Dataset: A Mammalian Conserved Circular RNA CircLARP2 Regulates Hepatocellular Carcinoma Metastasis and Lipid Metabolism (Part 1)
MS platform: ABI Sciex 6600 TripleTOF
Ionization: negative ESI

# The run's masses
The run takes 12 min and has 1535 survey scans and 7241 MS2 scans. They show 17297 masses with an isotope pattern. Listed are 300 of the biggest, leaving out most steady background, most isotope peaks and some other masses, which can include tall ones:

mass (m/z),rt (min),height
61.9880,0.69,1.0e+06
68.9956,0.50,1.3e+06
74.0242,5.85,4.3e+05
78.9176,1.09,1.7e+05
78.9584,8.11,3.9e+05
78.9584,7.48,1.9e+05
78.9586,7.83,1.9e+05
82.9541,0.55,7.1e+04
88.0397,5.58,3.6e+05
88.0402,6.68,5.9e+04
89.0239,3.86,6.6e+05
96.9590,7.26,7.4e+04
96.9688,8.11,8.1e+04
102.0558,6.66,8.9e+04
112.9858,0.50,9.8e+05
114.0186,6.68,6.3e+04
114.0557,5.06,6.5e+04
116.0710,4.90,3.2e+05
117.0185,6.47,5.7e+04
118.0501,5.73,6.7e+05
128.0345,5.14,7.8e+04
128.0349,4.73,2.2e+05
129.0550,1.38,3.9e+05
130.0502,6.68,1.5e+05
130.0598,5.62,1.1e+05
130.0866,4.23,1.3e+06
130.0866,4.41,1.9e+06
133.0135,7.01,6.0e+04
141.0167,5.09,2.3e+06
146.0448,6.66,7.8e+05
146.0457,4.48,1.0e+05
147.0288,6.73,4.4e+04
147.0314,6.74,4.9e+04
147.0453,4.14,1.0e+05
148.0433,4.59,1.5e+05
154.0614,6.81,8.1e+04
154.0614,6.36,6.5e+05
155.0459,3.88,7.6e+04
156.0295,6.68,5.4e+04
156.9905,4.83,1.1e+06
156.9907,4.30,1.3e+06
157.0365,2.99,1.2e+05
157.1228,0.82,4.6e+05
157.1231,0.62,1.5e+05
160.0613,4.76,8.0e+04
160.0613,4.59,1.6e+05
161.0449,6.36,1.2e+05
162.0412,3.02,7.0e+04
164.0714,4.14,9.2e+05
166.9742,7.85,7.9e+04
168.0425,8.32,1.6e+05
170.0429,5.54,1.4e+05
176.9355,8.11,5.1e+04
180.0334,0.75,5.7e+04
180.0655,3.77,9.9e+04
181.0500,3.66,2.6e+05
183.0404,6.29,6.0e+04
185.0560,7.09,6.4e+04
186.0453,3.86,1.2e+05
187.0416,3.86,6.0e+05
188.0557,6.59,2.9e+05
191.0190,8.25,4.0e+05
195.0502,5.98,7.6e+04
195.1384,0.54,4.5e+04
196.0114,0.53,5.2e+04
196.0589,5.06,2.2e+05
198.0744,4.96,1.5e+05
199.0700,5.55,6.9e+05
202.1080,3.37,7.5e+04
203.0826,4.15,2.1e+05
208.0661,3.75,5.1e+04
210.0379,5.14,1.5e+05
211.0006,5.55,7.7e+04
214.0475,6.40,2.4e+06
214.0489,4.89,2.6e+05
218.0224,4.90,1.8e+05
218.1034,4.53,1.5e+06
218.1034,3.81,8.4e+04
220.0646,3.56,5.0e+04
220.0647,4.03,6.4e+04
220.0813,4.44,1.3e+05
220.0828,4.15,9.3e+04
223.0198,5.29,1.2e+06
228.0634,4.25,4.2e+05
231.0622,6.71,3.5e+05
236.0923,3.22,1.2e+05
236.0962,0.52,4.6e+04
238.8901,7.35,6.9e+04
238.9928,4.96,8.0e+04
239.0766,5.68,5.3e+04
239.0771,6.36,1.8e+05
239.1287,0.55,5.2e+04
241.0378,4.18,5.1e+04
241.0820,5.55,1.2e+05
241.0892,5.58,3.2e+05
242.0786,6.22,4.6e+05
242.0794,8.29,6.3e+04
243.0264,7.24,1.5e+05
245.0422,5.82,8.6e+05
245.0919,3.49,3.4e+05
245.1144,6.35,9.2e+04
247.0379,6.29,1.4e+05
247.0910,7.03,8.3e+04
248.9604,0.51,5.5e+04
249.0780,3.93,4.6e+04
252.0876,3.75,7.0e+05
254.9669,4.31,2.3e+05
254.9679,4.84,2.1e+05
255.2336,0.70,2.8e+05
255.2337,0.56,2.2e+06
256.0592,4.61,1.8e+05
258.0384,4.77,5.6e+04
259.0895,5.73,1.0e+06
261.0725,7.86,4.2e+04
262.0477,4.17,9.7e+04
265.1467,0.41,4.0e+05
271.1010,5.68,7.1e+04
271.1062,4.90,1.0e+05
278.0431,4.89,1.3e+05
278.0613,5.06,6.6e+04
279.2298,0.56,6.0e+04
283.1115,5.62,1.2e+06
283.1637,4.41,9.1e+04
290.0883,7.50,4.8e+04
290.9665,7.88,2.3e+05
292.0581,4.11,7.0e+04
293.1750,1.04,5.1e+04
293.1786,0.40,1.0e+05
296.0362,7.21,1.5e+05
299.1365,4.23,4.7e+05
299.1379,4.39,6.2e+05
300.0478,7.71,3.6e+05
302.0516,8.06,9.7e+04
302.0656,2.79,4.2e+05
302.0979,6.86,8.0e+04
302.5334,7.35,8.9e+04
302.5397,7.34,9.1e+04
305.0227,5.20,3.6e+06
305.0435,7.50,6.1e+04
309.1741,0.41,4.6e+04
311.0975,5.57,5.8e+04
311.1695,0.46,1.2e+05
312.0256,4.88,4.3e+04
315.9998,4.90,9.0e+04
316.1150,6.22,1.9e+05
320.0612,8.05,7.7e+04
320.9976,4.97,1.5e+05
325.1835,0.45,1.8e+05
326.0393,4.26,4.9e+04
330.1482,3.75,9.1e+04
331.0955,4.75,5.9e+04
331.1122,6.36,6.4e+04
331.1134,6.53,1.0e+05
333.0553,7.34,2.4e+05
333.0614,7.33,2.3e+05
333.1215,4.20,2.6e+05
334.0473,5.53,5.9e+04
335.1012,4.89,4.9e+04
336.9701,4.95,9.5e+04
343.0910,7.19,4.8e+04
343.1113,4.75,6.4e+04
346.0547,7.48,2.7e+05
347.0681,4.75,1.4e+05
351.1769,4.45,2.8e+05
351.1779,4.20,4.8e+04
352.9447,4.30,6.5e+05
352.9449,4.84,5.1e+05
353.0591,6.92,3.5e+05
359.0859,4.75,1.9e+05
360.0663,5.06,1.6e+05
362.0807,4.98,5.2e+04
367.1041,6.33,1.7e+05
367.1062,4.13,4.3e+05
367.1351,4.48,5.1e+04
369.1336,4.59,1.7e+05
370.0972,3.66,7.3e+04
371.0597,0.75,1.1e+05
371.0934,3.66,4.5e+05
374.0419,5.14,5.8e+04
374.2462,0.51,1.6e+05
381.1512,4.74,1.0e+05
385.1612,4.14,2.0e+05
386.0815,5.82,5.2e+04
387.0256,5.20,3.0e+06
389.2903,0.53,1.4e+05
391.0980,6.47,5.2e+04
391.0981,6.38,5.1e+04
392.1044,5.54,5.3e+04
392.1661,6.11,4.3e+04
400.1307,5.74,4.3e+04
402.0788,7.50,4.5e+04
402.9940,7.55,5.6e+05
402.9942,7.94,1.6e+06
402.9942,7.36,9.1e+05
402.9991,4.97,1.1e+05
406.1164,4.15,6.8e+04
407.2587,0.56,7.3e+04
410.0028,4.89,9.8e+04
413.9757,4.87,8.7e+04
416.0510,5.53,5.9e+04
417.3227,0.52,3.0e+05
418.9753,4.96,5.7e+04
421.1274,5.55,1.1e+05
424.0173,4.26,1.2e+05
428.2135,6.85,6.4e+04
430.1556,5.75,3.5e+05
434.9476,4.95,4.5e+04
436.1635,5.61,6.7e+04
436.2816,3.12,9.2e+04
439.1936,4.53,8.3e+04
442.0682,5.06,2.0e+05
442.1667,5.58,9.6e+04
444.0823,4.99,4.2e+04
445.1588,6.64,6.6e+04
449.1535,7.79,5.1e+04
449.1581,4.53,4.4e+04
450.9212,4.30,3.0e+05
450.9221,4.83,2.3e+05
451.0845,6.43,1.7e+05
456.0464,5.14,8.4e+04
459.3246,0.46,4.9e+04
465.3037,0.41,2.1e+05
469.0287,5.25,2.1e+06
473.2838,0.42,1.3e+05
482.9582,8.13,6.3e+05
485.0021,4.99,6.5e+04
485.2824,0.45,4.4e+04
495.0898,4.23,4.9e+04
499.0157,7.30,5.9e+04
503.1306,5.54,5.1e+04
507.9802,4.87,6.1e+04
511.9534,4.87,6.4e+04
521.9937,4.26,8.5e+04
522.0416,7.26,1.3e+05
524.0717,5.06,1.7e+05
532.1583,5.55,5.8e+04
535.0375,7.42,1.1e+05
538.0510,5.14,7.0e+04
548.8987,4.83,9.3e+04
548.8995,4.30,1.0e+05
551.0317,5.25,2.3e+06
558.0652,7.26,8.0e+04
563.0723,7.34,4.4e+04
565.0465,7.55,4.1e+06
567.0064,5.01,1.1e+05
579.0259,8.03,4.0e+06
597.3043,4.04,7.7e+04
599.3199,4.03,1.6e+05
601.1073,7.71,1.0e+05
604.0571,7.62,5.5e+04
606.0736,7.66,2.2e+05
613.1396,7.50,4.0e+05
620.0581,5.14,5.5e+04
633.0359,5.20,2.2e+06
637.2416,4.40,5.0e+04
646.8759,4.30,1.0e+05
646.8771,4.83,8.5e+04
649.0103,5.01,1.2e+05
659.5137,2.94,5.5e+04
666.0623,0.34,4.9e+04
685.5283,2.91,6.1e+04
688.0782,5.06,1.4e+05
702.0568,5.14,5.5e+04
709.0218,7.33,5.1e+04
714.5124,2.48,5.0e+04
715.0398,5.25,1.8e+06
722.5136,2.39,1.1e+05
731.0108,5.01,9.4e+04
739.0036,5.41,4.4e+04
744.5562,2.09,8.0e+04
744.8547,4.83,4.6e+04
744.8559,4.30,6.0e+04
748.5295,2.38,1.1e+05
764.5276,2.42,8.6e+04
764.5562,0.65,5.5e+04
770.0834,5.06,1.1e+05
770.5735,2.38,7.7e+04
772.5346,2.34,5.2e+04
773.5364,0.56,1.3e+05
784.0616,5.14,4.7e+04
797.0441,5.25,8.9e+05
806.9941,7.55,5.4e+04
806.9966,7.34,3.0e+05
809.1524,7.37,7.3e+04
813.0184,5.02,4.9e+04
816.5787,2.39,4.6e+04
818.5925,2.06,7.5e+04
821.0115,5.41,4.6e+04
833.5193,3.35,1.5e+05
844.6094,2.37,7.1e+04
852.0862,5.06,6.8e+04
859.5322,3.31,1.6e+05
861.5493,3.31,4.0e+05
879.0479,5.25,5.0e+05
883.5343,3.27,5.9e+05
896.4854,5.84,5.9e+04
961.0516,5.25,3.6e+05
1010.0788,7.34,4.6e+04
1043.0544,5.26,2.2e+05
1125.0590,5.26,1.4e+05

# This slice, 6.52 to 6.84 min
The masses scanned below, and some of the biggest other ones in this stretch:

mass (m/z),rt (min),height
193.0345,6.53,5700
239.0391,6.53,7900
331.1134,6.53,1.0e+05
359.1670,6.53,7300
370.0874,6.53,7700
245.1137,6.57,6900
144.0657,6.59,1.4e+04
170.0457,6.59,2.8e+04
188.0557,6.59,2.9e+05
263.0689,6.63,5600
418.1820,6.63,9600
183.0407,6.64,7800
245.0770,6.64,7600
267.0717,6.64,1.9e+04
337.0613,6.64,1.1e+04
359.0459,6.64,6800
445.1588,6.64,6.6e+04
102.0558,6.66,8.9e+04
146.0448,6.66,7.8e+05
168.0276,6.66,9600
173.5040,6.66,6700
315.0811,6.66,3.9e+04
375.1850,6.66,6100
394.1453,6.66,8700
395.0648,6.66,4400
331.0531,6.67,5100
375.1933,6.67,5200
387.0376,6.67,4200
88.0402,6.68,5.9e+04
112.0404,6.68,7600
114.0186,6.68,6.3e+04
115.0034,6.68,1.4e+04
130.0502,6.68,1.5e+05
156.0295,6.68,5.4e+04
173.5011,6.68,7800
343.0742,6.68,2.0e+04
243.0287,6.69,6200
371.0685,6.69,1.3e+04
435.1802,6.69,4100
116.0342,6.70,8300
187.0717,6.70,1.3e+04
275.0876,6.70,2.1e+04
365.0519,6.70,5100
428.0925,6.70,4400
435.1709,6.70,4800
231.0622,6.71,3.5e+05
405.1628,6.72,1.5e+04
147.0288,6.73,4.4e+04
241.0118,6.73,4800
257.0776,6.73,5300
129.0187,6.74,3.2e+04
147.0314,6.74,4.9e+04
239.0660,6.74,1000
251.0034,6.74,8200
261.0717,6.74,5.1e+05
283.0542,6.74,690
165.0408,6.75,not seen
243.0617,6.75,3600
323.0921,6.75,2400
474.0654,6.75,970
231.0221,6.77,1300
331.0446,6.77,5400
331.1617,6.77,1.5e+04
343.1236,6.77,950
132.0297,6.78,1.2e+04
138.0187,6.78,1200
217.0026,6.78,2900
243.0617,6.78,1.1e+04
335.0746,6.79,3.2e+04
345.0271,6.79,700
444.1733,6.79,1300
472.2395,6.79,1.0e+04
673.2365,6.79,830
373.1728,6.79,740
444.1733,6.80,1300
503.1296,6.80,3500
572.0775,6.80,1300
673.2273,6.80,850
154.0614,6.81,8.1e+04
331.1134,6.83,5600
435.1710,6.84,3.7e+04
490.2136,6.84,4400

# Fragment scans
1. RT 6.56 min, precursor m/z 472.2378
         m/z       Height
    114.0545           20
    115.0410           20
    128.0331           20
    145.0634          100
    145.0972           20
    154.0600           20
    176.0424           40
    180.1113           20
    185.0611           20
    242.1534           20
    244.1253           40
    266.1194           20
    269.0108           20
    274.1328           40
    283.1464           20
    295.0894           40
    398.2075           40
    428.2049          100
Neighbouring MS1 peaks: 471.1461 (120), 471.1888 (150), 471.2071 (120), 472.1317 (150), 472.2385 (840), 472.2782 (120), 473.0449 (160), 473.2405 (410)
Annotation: Fragments with one fitting formula: 145.0972 C6H13N2O2-. No formula scored well. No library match.

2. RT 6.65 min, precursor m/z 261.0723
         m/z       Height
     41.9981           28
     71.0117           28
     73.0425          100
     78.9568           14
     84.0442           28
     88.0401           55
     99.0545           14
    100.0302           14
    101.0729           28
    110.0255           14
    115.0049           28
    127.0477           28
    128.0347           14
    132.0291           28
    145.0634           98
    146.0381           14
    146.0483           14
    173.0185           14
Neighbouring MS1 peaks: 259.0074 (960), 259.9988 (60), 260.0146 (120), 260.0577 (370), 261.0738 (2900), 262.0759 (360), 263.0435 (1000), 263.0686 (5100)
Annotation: The ion is C9H13N2O7-. Some main peaks are unassigned, so the spectrum may be mixed.

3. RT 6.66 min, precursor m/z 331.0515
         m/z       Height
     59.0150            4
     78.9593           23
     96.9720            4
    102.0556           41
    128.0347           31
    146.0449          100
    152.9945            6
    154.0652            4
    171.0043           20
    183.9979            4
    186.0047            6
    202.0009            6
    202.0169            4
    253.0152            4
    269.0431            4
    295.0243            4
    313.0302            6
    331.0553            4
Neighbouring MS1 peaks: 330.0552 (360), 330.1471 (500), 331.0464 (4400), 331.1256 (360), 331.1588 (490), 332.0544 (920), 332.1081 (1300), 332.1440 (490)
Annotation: Fragments with one fitting formula: 128.0347 C5H6NO3-, 102.0556 C4H8NO2-. No formula scored well. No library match.

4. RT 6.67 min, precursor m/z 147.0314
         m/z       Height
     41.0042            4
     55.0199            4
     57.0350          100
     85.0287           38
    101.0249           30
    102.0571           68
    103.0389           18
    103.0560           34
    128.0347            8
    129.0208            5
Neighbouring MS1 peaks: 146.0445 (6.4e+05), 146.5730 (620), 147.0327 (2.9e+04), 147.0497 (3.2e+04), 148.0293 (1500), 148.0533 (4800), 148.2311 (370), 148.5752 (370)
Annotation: The ion is C5H7O5-. (p = 0.92).
Fragment ions:
  103.0389 C4H7O3- loss of CO2
  101.0249 C4H5O3- loss of CH2O2
  85.0287 C4H5O2- loss of CH2O3
  57.0350 C3H5O- loss of C2H2O4
  55.0199 C3H3O- loss of C2H4O4
  41.0042 C2HO- loss of C3H6O4

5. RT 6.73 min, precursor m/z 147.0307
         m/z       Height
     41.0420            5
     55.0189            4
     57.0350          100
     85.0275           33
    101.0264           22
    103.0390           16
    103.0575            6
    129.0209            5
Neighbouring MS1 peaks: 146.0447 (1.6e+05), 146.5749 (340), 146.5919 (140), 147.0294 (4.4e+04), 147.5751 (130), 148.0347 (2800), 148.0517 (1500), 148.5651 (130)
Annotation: The ion is C5H7O5-. A better scan would help confirm this. (p = 0.90).
Fragment ions:
  103.0390 C4H7O3- loss of CO2
  57.0350 C3H5O- loss of C2H2O4
  55.0189 C3H3O- loss of C2H4O4

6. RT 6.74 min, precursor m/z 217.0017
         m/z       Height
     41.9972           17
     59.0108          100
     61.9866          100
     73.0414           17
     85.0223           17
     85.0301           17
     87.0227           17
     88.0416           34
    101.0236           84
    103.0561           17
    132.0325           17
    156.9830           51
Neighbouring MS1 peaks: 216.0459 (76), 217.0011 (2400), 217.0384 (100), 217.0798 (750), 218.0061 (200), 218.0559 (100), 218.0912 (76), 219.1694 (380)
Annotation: Fragments with one fitting formula: 85.0301 C4H5O2-, 73.0414 C2H5N2O-. No formula scored well. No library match.

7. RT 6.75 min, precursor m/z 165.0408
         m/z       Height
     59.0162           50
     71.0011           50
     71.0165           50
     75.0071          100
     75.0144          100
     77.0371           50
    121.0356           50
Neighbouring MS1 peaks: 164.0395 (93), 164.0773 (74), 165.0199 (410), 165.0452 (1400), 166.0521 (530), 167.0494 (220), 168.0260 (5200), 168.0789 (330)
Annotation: C5H9O6-; most likely C5H10O6 as [M-H]-. No structure assigned. Some main peaks are unassigned, so the spectrum may be mixed.

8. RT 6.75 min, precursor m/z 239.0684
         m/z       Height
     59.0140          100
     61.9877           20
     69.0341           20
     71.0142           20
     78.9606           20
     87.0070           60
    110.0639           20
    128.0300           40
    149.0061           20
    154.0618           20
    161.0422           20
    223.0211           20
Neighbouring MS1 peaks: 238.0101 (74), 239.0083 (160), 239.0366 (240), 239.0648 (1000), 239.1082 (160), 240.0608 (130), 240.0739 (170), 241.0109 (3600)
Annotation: Ion formula probably C10H11N2O5-. Another ion of the same compound would help confirm this. Some main peaks are unassigned, so the spectrum may be mixed.

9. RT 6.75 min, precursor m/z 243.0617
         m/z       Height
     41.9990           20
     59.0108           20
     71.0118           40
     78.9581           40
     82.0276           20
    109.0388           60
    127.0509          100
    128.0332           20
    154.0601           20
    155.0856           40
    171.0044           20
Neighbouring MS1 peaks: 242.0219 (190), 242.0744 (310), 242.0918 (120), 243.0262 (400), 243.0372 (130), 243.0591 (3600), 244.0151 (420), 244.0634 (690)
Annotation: [M-H]- of C9H12N2O6; a weak lead is PyroGlu-Asp, O=C(O)CC(NC(=O)C1CCC(=O)N1)C(=O)O or something close to it. (p = 0.63).
Fragment ions:
  171.0044 C5H3N2O5- loss of C4H8O
  127.0509 C5H7N2O2- loss of C4H4O4
  41.9990 CNO-

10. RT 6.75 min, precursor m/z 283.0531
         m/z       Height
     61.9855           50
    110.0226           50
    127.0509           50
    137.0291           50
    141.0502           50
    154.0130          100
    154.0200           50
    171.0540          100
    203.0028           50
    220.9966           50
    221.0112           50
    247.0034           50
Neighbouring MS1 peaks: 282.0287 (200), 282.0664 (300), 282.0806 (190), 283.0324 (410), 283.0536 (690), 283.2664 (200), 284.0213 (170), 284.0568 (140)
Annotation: Ion formula probably C9H12N2NaO7-. (p = 0.88) Likely class: Carboxylic acids and derivatives. Another ion of the same compound would help confirm this. The spectrum may be mixed.
Fragment ions:
  171.0540 C8H8N2NaO- loss of CH4O6
  154.0130 C4H5NNaO4- loss of C5H7NO3
  141.0502 C2H9N2O5- loss of C7H3NaO2
  127.0509 C5H7N2O2- loss of C4H5NaO5
  110.0226 C3H5NNaO2- loss of C6H7NO5

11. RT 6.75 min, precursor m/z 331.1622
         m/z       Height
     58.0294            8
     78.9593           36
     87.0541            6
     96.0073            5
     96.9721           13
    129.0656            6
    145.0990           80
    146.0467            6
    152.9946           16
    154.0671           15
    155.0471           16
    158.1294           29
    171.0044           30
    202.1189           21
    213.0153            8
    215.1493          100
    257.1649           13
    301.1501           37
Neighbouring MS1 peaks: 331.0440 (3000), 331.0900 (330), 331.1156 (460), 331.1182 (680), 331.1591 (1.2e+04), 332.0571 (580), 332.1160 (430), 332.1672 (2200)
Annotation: C13H23N4O6-; most likely C13H24N4O6 as [M-H]-. No structure assigned. (p = 0.81). Likely class: Polypeptides.
Fragment ions:
  301.1501 C12H21N4O5- loss of CH2O
  215.1493 C9H19N4O2- loss of C4H4O4
  202.1189 C8H16N3O3- loss of C5H7NO3
  171.0044 C5H3N2O5- loss of C8H20N2O
  158.1294 C7H16N3O- loss of C6H7NO5
  155.0471 C6H7N2O3- loss of C7H16N2O3
  154.0671 C11H8N-
  146.0467 C5H8NO4- loss of C8H15N3O2
  145.0990 C6H13N2O2- loss of C7H10N2O4
  129.0656 C5H9N2O2-
  58.0294 C2H4NO-
Possible structures for C13H24N4O6 [M-H]- (probability):
  CC(=O)NCC(=O)NC(CO)C(=O)NC(CCCCN)C(=O)O (in silico), p=0.05
  CC(=O)NC(CO)C(=O)NCC(=O)NC(CCCCN)C(=O)O (in silico), p=0.05
  other, p=0.90

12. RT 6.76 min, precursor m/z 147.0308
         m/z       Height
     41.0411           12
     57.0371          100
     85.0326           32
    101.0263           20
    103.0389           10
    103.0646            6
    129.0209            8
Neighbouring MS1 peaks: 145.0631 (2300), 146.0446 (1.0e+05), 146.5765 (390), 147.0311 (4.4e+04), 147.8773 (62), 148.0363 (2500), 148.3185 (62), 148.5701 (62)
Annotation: Ion formula probably C5H7O5-. A better scan would help confirm this. Some main peaks are unassigned, so the spectrum may be mixed.

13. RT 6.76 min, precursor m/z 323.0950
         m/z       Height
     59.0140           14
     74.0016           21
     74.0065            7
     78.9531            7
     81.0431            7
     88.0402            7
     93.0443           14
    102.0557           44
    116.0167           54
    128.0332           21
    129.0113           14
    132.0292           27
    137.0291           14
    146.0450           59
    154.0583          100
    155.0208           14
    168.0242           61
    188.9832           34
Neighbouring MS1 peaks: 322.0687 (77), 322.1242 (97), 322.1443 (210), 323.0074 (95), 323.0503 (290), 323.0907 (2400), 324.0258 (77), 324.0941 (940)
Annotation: Fragments with one fitting formula: 102.0557 C4H8NO2-, 88.0402 C3H6NO2-, 59.0140 C2H3O2-. No formula scored well. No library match.

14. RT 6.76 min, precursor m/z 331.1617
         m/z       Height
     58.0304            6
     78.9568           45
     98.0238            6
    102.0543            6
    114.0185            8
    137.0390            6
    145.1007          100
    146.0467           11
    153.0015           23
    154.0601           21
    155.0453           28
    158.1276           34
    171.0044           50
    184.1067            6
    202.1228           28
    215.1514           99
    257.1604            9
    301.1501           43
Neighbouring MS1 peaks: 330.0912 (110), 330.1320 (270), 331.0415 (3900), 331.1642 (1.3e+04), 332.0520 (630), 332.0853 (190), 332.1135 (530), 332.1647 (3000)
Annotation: C13H23N4O6-; most likely C13H24N4O6 as [M-H]-. No structure assigned. (p = 0.82). Likely class: Polypeptides.
Fragment ions:
  301.1501 C12H21N4O5- loss of CH2O
  257.1604 C11H21N4O3- loss of C2H2O3
  215.1514 C9H19N4O2- loss of C4H4O4
  171.0044 C5H3N2O5- loss of C8H20N2O
  155.0453 C6H7N2O3- loss of C7H16N2O3
  146.0467 C5H8NO4- loss of C8H15N3O2
  114.0185 C4H4NO3-
  98.0238 C4H4NO2-
  58.0304 C2H4NO-
Possible structures for C13H24N4O6 [M-H]- (probability):
  CC(=O)NCC(=O)NC(CO)C(=O)NC(CCCCN)C(=O)O (in silico), p=0.05
  CC(=O)NC(CO)C(=O)NCC(=O)NC(CCCCN)C(=O)O (in silico), p=0.05
  other, p=0.90

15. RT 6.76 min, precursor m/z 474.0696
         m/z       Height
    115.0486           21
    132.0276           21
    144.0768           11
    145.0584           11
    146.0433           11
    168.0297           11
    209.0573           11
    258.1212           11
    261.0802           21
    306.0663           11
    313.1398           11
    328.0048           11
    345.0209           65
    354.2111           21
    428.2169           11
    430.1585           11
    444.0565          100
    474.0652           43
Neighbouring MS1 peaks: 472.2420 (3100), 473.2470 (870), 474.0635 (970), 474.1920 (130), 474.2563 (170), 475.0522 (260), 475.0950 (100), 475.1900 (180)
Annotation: Mass differences fit CH2O to 444.0565. Fragments with one fitting formula: 144.0768 C5H10N3O2-. No formula scored well. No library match.

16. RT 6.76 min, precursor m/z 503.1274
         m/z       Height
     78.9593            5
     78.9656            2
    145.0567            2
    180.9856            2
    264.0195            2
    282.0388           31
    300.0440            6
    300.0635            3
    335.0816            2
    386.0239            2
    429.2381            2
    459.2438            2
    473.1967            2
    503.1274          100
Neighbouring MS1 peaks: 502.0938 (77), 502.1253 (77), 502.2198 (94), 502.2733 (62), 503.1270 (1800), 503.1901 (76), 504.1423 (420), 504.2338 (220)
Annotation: C16H28N2O14P-; most likely C16H29N2O14P as [M-H]-. No structure assigned. A better scan would help confirm this. (p = 0.87).
Fragment ions:
  503.1274 C16H28N2O14P- precursor
  282.0388 C8H13NO8P-
  78.9593 O3P-
Possible structures for C16H29N2O14P [M-H]- (probability):
  CC(=O)NC1C(OP(=O)(O)OC2OC(CO)C(O)C(O)C2NC(C)=O)OC(CO)C(O)C1O, p=0.16
  diacetylchitobiose-6'-phosphate, CC(=O)NC1C(O)OC(CO)C(OC2OC(COP(=O)(O)O)C(O)C(O)C2NC(C)=O)C1O, p=0.13
  alpha-ManpAc-(1-P-6)-ManpAc, CC(=O)NC1C(O)OC(COP(=O)(O)OC2OC(CO)C(O)C(O)C2NC(C)=O)C(O)C1O, p=0.10
  CC(=O)NC1C(O)OC(COC2OC(CO)C(OP(=O)(O)O)C(O)C2NC(C)=O)C(O)C1O, p=0.08
  other, p=0.53

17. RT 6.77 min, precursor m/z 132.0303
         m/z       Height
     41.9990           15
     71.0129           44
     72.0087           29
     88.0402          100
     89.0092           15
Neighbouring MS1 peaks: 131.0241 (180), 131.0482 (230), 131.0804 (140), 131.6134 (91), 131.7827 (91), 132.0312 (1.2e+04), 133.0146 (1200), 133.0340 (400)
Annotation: The ion is C4H6NO4-. (p = 1.00). Likely class: Carboxylic acids and derivatives.
Fragment ions:
  88.0402 C3H6NO2- loss of CO2
  72.0087 C2H2NO2- loss of C2H4O2
  71.0129 C3H3O2- loss of CH3NO2
  41.9990 CNO- loss of C3H6O3

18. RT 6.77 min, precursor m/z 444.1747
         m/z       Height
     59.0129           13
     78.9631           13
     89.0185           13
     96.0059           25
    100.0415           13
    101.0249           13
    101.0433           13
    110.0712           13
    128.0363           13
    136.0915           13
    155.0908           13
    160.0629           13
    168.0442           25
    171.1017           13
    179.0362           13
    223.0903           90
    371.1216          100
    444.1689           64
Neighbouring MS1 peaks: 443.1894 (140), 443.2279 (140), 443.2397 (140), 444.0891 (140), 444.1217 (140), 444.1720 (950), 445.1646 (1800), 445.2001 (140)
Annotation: Fragments with one fitting formula: 101.0249 C4H5O3-, 100.0415 C4H6NO2-, 59.0129 C2H3O2-. No formula scored well. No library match.

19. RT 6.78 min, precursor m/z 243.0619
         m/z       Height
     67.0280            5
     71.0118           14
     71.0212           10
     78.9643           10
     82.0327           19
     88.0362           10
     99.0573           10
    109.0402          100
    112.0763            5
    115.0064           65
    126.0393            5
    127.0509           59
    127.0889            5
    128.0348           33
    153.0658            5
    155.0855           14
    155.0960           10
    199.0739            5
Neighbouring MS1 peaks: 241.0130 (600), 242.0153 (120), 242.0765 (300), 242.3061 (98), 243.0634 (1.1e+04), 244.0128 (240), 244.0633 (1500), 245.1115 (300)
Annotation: The ion is C9H11N2O6-. Another ion of the same compound would help confirm this. (p = 0.97).
Fragment ions:
  153.0658 C7H9N2O2- loss of C2H2O4
  128.0348 C5H6NO3- loss of C4H5NO3
  127.0509 C5H7N2O2- loss of C4H4O4
  112.0763 C6H10NO- loss of C3HNO5
  109.0402 C5H5N2O- loss of C4H6O5
  99.0573 C4H7N2O- loss of C5H4O5

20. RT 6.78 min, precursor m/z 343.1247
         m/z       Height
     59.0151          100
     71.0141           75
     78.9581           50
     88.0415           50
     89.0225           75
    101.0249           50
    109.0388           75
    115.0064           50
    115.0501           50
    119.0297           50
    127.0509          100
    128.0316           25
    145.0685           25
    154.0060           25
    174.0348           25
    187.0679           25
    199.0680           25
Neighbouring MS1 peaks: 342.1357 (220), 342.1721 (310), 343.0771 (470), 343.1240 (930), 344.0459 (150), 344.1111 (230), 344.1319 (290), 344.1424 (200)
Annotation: Fragments with one fitting formula: 115.0501 C4H7N2O2-, 101.0249 C4H5O3-, 88.0415 C3H6NO2-, 71.0141 C3H3O2-, 59.0151 C2H3O2-. No formula scored well. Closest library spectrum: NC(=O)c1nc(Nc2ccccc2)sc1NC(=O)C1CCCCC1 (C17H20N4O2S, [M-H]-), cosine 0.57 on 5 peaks; too weak to name it.

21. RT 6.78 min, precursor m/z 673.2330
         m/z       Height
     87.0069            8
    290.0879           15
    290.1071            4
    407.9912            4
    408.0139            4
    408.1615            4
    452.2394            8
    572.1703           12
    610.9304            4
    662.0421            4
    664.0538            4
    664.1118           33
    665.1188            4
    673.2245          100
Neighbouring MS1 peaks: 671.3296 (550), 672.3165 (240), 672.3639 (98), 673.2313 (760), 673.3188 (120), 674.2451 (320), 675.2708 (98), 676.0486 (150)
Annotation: Ion formula probably C25H41N2O19-.

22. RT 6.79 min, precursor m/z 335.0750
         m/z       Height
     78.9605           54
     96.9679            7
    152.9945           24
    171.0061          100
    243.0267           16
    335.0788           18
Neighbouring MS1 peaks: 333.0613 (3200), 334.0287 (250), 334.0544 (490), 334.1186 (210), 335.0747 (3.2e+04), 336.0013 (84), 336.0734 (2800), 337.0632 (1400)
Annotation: C9H20O11P-; most likely C9H21O11P as [M-H]-. No structure assigned. (p = 0.90).
Fragment ions:
  243.0267 C6H12O8P- loss of C3H8O3
  171.0061 C3H8O6P- loss of C6H12O5
  152.9945 C3H6O5P- loss of C6H14O6
Possible structures for C9H21O11P [M-H]- (probability):
  O=P(O)(OCC(O)CO)OCC(O)C(O)C(O)C(O)CO (in silico), p=0.16
  other, p=0.84

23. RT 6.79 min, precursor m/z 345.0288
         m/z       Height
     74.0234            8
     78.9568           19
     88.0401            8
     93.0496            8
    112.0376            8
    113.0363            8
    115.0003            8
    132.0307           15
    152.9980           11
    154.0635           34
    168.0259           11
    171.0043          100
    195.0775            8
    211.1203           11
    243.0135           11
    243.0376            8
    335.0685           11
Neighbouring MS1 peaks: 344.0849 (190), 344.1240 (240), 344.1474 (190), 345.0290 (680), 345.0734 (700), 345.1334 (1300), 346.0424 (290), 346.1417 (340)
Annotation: Fragments with one fitting formula: 88.0401 C3H6NO2-, 74.0234 C2H4NO2-. No formula scored well. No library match. The spectrum may be mixed.

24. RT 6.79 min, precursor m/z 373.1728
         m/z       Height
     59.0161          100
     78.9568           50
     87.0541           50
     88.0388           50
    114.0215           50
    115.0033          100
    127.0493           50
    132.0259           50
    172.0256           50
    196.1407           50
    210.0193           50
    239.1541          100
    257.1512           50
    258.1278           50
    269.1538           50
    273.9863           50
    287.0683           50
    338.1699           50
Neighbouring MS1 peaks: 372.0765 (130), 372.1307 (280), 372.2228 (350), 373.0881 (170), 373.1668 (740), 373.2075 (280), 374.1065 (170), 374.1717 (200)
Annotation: Ion formula probably C15H25N4O7-. Some main peaks are unassigned, so the spectrum may be mixed.

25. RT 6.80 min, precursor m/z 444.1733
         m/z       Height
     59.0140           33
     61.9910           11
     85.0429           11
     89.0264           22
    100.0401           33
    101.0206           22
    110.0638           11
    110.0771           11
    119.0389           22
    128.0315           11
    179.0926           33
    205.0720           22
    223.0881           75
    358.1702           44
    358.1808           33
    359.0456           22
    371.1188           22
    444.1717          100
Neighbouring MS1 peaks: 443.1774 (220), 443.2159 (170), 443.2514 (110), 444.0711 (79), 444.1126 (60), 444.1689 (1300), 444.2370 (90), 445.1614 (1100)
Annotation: Mass differences fit C3H2O3 to 358.1702. Fragments with one fitting formula: 100.0401 C4H6NO2-, 59.0140 C2H3O2-. No formula scored well. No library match.

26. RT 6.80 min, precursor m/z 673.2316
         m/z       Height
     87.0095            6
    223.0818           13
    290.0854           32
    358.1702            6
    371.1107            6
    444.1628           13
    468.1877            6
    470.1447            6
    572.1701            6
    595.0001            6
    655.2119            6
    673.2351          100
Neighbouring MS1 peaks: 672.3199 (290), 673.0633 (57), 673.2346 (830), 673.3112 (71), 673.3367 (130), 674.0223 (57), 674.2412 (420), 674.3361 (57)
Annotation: C25H41N2O19-; most likely C25H42N2O19 as [M-H]-. No structure assigned. (p = 0.77). Likely class: Organooxygen compounds.
Fragment ions:
  673.2351 C25H41N2O19- precursor
  468.1877 C22H30NO10-
  371.1107 C15H19N2O9-
  358.1702 C13H28NO10-
  223.0818 C8H15O7-
  87.0095 C3H3O3-

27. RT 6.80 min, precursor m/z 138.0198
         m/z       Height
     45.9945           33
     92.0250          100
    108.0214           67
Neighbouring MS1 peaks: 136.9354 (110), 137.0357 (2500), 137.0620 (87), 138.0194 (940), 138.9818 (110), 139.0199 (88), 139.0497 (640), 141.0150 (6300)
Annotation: Tentatively 4-Nitrophenol, O=[N+]([O-])c1ccc(O)cc1 (C6H5NO3, [M-H]-).

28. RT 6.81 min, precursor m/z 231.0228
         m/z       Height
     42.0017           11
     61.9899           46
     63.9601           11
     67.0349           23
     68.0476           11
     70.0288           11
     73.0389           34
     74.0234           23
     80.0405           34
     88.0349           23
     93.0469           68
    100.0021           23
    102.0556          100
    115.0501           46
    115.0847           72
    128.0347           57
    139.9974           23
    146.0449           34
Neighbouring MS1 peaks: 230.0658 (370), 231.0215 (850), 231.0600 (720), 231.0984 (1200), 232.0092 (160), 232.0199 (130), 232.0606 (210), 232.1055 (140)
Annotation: Fragments with one fitting formula: 74.0234 C2H4NO2-. No formula scored well. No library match. The spectrum may be mixed.

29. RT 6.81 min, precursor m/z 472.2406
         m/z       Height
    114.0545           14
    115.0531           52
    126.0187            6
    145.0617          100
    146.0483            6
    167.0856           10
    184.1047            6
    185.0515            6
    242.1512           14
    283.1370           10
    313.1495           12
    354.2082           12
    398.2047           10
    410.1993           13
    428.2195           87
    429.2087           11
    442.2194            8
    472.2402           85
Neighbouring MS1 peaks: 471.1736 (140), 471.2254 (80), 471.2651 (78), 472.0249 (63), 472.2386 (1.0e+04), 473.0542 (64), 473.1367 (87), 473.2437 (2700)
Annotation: Ion formula probably C20H34N5O8-. This spectrum alone may not be enough to confirm it.

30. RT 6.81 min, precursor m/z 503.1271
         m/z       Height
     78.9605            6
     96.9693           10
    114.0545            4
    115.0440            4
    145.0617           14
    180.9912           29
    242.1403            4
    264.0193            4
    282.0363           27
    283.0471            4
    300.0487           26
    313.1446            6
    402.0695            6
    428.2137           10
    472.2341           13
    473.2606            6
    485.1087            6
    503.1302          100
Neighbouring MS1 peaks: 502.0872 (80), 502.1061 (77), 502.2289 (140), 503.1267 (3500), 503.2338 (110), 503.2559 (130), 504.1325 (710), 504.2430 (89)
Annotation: Ion formula probably C16H28N2O14P-. (p = 0.58). Likely class: Organooxygen compounds.
Fragment ions:
  503.1302 C16H28N2O14P- precursor
  300.0487 C8H15NO9P-
  282.0363 C8H13NO8P-
  242.1403 C12H20NO4-
  180.9912 C4H6O6P-
  145.0617 C5H9N2O3-
  96.9693 H2O4P-
Possible structures for C16H29N2O14P [M-H]- (probability):
  diacetylchitobiose-6'-phosphate, CC(=O)NC1C(O)OC(CO)C(OC2OC(COP(=O)(O)O)C(O)C(O)C2NC(C)=O)C1O, p=0.21
  alpha-ManpAc-(1-P-6)-ManpAc, CC(=O)NC1C(O)OC(COP(=O)(O)OC2OC(CO)C(O)C(O)C2NC(C)=O)C(O)C1O, p=0.09
  CC(=O)NC1C(O)OC(COC2OC(CO)C(OP(=O)(O)O)C(O)C2NC(C)=O)C(O)C1O, p=0.08
  other, p=0.62

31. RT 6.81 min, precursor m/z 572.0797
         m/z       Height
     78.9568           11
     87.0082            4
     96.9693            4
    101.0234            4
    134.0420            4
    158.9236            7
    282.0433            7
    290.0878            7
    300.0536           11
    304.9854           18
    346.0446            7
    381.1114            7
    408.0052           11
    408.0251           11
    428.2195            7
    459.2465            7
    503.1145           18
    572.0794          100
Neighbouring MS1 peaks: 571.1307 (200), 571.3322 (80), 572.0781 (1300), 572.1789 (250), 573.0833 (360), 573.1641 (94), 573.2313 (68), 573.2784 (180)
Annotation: C16H24N5O14P2-; most likely C16H25N5O14P2 as [M-H]-. No structure assigned.

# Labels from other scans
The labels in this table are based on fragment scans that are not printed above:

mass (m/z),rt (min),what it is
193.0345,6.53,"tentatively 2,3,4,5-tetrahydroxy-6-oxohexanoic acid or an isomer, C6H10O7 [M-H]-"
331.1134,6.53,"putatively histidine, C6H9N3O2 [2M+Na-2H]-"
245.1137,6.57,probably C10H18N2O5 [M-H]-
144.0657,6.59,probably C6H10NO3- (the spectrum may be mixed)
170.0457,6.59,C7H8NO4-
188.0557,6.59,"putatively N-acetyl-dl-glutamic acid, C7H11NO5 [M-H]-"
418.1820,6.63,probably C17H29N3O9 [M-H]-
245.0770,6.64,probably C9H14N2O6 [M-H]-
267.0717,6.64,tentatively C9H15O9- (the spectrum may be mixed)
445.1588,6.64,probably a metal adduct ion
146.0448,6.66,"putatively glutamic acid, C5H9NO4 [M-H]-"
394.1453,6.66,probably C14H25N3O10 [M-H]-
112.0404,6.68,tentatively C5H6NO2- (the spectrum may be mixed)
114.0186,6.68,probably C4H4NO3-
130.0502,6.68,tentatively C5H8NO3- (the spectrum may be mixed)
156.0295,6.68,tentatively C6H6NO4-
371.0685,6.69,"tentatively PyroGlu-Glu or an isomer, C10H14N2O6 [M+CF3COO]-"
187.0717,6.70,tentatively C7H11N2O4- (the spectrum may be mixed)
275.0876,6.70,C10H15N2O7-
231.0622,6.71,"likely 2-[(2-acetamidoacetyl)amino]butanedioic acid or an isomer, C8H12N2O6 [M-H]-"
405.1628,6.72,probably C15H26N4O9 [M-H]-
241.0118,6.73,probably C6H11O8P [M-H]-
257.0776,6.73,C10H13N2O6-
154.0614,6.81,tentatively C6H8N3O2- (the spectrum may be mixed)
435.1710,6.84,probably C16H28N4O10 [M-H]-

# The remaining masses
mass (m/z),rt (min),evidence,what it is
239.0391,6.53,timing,"probably [M+HCOO]- of the molecule that gives 193.0345 (tentatively 2,3,4,5-tetrahydroxy-6-oxohexanoic acid or an isomer)"
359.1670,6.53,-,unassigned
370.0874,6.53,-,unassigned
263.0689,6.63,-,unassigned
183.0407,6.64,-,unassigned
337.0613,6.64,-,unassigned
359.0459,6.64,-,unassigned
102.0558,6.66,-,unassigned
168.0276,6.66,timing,probably [M+Na-2H]- of the molecule that gives 146.0448 (putatively glutamic acid)
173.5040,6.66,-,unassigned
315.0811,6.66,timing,probably [2M+Na-2H]- of the molecule that gives 146.0448 (putatively glutamic acid)
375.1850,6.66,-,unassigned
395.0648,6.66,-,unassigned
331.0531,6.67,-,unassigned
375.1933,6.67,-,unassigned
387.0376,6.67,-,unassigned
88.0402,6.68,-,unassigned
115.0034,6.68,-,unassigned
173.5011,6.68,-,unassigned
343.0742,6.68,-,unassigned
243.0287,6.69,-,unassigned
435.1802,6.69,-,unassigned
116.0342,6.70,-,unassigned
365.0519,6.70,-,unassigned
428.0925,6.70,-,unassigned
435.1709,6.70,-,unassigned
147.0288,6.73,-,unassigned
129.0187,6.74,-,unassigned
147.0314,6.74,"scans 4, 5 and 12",C5H7O5-
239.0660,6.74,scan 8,tentatively C10H11N2O5- (the spectrum may be mixed)
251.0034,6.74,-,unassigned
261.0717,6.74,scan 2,probably C9H13N2O7- (the spectrum may be mixed)
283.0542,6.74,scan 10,tentatively C9H12N2NaO7- (the spectrum may be mixed)
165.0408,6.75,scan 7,"probably C5H10O6 [M-H]- (the spectrum may be mixed) (not in the survey scan, so doubtful)"
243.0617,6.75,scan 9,"tentatively PyroGlu-Asp or an isomer, C9H12N2O6 [M-H]-"
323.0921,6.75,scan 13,unassigned
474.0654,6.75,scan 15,unassigned
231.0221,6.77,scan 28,unassigned
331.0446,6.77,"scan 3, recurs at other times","unassigned (perhaps background, or a peak's tail)"
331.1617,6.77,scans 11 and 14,probably C13H24N4O6 [M-H]-
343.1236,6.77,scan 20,unassigned
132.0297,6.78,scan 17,C4H6NO4-
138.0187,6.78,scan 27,"tentatively 4-Nitrophenol, C6H5NO3 [M-H]-, usually a lab contaminant"
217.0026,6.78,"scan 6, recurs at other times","unassigned (perhaps background, or a peak's tail)"
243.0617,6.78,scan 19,probably C9H11N2O6-
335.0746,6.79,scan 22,probably C9H21O11P [M-H]-
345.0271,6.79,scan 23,unassigned
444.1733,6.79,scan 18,unassigned
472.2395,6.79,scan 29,tentatively C20H34N5O8-
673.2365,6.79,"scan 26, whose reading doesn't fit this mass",unassigned
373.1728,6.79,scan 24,tentatively C15H25N4O7- (the spectrum may be mixed)
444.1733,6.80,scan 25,unassigned
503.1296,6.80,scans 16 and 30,probably C16H29N2O14P [M-H]-
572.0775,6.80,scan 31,probably C16H25N5O14P2 [M-H]-
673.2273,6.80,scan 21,tentatively C25H41N2O19-
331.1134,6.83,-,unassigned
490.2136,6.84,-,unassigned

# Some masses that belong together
- At 6.53 min, 2 masses probably come from one molecule, tentatively 2,3,4,5-tetrahydroxy-6-oxohexanoic acid or an isomer (C6H10O7): 193.0345 [M-H]- and 239.0391 [M+HCOO]-.
- At 6.66 min, 3 masses probably come from one molecule, putatively glutamic acid (C5H9NO4): 146.0448 [M-H]-, 168.0276 [M+Na-2H]- and 315.0811 [2M+Na-2H]-.